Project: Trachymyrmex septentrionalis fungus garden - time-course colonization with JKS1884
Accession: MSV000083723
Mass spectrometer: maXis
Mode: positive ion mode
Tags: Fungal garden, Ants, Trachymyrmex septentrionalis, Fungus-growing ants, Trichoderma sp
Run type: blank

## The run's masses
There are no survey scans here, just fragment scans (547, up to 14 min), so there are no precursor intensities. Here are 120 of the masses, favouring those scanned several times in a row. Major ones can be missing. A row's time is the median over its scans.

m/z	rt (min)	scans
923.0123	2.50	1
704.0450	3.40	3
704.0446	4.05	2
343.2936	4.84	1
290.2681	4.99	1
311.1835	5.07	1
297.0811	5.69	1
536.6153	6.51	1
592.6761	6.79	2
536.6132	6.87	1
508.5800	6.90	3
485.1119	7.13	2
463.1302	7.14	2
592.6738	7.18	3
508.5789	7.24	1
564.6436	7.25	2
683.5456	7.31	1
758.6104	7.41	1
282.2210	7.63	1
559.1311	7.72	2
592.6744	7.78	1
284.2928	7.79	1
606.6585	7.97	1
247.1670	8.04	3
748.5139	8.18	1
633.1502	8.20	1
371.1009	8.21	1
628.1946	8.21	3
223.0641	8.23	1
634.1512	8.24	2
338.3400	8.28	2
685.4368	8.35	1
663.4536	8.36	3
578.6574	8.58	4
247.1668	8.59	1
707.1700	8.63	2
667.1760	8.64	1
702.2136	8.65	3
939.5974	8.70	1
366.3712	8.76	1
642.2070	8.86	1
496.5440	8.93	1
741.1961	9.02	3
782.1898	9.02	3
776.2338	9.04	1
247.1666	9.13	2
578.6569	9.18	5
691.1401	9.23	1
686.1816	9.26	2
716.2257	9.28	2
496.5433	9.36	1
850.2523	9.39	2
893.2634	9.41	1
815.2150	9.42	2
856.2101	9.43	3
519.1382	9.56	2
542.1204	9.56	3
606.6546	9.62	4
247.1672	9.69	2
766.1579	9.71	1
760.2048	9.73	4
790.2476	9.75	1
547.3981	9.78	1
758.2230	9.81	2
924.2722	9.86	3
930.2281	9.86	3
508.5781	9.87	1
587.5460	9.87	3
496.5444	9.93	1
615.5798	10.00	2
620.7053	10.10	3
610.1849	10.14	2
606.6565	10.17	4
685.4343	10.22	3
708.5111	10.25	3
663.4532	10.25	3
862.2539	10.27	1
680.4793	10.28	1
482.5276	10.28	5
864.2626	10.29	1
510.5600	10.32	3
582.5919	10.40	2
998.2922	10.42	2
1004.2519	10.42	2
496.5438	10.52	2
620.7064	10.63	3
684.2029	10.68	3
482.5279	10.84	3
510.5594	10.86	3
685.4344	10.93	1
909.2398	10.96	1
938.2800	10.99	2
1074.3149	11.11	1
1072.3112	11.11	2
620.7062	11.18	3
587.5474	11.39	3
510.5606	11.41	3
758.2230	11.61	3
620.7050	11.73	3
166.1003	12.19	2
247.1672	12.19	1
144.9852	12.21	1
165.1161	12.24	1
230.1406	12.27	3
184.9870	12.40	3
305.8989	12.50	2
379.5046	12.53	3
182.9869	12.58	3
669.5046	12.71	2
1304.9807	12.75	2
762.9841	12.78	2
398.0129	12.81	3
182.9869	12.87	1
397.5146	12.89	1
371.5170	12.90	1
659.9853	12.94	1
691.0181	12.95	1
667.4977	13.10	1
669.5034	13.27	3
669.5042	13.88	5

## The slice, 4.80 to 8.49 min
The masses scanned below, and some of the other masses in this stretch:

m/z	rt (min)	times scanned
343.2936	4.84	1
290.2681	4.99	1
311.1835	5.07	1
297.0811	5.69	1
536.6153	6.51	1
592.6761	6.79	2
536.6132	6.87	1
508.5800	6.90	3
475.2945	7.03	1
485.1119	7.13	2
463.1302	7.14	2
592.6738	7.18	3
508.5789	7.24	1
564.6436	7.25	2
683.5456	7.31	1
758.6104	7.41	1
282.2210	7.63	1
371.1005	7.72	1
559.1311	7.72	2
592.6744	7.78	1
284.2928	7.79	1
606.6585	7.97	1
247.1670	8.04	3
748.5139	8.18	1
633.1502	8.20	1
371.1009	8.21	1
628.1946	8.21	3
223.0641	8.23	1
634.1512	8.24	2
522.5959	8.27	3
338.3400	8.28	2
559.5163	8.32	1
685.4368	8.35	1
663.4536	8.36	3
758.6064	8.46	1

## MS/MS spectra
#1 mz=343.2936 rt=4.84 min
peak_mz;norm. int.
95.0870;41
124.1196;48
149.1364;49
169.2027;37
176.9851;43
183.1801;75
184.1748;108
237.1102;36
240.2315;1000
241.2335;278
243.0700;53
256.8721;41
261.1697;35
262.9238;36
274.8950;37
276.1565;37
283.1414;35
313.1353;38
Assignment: Composition C19H39N2O3+; not identified further. A better scan would help confirm this.

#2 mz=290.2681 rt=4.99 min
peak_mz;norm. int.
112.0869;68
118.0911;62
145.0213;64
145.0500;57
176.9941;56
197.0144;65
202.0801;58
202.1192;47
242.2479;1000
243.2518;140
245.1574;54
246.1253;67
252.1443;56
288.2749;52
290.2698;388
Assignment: Ion formula probably C16H36NO3+. A better scan would help confirm this. Estimated probability 0.75.

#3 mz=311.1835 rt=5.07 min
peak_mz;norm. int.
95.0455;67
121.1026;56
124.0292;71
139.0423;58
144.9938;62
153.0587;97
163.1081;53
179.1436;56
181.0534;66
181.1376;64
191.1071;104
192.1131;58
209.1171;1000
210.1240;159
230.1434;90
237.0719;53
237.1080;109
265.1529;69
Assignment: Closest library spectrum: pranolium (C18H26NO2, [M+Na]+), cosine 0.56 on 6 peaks; too weak to name it. No confident formula. Small ions: 163.1081 C6H15N2O3+, 121.1026 C9H13+.

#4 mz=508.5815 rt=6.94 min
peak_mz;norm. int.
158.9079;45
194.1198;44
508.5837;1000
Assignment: Composition C35H74N+; not identified further. A better scan would help confirm this.

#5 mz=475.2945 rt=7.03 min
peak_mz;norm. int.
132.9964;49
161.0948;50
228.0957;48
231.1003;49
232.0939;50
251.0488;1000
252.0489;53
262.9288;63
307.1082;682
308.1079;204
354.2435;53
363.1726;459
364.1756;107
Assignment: Ion formula probably C28H44O4P+. A better scan would help confirm this. Estimated probability 0.66.
Chance of each structure for C28H43O4P [M+H]+:
- bis(2,4-ditert-butylphenyl) hydrogen phosphate, CC(C)(C)c1ccc(OP(=O)(O)Oc2ccc(C(C)(C)C)cc2C(C)(C)C)c(C(C)(C)C)c1 0.43
- not listed 0.57

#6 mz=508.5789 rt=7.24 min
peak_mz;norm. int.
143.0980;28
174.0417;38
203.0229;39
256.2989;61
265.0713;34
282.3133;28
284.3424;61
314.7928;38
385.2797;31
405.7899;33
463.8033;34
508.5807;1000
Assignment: Ion formula probably C35H74N+. A better scan would help confirm this.

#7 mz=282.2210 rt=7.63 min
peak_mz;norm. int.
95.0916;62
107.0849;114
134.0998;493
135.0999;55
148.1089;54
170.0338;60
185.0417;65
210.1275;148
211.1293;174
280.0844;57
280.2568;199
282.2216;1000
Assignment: Ion formula probably C20H28N+.

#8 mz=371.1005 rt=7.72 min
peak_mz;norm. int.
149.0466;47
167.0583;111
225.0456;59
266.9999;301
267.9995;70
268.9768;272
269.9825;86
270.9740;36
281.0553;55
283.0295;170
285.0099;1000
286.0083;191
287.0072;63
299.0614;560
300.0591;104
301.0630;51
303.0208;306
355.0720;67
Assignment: Reads as siloxane background ion. Estimated probability 0.95.

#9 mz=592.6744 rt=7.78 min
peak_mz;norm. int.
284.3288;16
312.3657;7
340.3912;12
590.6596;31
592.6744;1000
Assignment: Composition C41H86N+; not identified further.

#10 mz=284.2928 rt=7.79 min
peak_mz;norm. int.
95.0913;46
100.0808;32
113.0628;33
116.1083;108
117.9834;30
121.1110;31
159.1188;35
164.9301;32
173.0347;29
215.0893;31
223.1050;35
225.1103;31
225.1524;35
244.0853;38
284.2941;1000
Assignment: Ion formula probably C18H38NO+.

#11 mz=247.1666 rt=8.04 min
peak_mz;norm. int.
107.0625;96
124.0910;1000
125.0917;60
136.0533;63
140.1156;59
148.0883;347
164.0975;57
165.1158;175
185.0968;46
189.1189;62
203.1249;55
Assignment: Composition C12H19N6+; not identified further. A better scan would help confirm this. Some main peaks are unassigned, so the spectrum may be mixed.

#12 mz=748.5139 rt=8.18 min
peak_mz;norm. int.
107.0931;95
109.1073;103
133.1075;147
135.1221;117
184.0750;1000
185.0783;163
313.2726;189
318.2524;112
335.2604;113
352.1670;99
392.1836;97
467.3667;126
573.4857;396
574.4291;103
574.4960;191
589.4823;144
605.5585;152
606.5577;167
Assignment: Ion formula probably C39H75NO10P+. A better scan would help confirm this. Estimated probability 0.75.

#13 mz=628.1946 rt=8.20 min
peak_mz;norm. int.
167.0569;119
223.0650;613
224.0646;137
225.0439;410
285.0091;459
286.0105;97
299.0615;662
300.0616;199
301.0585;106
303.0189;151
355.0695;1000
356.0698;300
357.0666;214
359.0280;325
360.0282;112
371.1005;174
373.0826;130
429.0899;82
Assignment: Reads as siloxane background ion. Estimated probability 0.95.

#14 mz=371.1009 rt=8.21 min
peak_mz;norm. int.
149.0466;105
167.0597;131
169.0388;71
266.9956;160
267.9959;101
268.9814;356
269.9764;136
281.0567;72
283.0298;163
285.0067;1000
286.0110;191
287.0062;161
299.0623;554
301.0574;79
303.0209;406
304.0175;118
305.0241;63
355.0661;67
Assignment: Reads as siloxane background ion. Estimated probability 0.95.

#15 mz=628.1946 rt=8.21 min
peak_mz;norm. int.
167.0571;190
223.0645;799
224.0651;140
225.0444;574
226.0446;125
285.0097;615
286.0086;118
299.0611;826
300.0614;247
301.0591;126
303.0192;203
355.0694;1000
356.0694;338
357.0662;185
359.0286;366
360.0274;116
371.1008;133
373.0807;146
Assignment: Reads as siloxane background ion. Estimated probability 0.95.

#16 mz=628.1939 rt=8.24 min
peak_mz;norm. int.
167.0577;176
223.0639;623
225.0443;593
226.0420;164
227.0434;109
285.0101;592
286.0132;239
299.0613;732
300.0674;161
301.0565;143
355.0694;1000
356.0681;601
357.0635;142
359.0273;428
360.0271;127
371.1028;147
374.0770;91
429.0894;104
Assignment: Reads as siloxane background ion. Estimated probability 0.95.

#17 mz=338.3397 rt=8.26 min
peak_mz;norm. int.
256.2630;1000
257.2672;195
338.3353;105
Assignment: Composition C22H44NO+; not identified further. A better scan would help confirm this.

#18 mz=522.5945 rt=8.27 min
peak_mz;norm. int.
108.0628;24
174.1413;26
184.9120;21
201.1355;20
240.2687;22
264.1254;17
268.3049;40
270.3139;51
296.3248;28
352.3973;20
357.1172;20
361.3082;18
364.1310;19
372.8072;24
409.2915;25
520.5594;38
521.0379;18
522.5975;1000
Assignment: Ion formula probably C36H76N+. A better scan would help confirm this.

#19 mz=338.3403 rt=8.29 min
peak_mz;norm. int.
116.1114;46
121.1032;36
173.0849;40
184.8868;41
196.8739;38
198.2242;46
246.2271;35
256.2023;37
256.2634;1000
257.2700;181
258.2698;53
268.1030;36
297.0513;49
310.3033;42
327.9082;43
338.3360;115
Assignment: [M+H]+ of C22H43NO; a weak lead is N-cyclohexylhexadecanamide, CCCCCCCCCCCCCCCC(=O)NC1CCCCC1 or something close to it. A better scan would help confirm this. Estimated probability 0.67.

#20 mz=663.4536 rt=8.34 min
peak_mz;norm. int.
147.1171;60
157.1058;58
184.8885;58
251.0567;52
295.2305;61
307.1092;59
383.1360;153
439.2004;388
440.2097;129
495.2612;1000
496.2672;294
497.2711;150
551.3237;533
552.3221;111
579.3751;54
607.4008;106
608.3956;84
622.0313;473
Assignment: Peaks explained: 307.1092 C16H20O4P+, 147.1171 C11H15+. Composition C42H64O4P+; not identified further.

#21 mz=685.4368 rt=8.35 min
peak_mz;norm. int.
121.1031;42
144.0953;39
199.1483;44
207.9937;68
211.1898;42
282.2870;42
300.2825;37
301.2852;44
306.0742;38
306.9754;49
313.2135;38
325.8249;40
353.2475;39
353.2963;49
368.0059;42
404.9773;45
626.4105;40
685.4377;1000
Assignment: Composition C42H63NaO4P+; not identified further. This ion alone may not settle the call.

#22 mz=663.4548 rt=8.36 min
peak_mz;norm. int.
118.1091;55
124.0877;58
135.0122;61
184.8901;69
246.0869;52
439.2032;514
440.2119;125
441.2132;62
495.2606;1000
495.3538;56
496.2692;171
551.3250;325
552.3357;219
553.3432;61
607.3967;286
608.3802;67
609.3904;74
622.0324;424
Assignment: Assigned product ions: 607.3967 C38H56O4P+, 553.3432 C34H50O4P+, 439.2032 C26H32O4P+. C42H64O4P+; most likely C42H63O4P as [M+H]+. No structure assigned.

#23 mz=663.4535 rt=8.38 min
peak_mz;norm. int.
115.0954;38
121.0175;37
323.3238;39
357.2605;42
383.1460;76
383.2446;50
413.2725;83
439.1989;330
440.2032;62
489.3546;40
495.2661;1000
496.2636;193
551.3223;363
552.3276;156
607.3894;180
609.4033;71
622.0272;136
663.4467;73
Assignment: Composition C42H64O4P+; not identified further. A better scan would help confirm this.

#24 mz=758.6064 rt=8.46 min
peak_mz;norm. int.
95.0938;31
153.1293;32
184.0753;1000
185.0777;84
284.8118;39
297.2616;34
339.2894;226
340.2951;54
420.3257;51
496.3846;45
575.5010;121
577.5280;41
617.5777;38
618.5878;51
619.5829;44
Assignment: Fragments: 339.2894 C21H39O3+, 184.0753 C5H15NO4P+. Ion formula probably C43H85NO7P+. Estimated probability 0.75. Likely class: Glycerophospholipids.

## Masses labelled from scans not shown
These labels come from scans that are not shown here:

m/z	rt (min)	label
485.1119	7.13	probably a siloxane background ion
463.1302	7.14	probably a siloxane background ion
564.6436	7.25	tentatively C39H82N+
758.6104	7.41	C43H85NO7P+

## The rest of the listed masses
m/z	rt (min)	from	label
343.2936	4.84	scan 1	probably C19H39N2O3+
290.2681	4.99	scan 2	tentatively C16H36NO3+
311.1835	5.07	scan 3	no label
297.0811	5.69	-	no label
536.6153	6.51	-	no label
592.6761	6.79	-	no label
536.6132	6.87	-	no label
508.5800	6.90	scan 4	probably C35H74N+
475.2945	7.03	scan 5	tentatively C28H44O4P+
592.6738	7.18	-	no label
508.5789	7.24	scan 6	tentatively C35H74N+
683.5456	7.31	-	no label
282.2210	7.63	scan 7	tentatively C20H28N+
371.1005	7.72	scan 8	probably a siloxane background ion
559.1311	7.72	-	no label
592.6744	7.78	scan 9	probably C41H86N+
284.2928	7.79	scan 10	tentatively C18H38NO+
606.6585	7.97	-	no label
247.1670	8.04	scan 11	probably C12H19N6+ (the spectrum may be mixed)
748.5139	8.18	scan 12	tentatively C39H75NO10P+
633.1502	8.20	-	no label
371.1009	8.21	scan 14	probably a siloxane background ion
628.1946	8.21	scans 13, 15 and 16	probably a siloxane background ion
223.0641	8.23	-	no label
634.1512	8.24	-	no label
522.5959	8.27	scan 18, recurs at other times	tentatively C36H76N+ (perhaps background, or a peak's tail)
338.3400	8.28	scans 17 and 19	tentatively N-cyclohexylhexadecanamide or an isomer, C22H43NO [M+H]+, usually a lab contaminant
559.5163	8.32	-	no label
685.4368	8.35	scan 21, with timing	probably [M+Na]+ of the molecule that gives 663.4536 (C42H63O4P)
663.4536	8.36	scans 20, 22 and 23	probably C42H63O4P [M+H]+
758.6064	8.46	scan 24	tentatively C43H85NO7P+

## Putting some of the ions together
- At 8.36 min, 2 masses probably come from one molecule, C42H63O4P: 663.4536 [M+H]+ and 685.4368 [M+Na]+.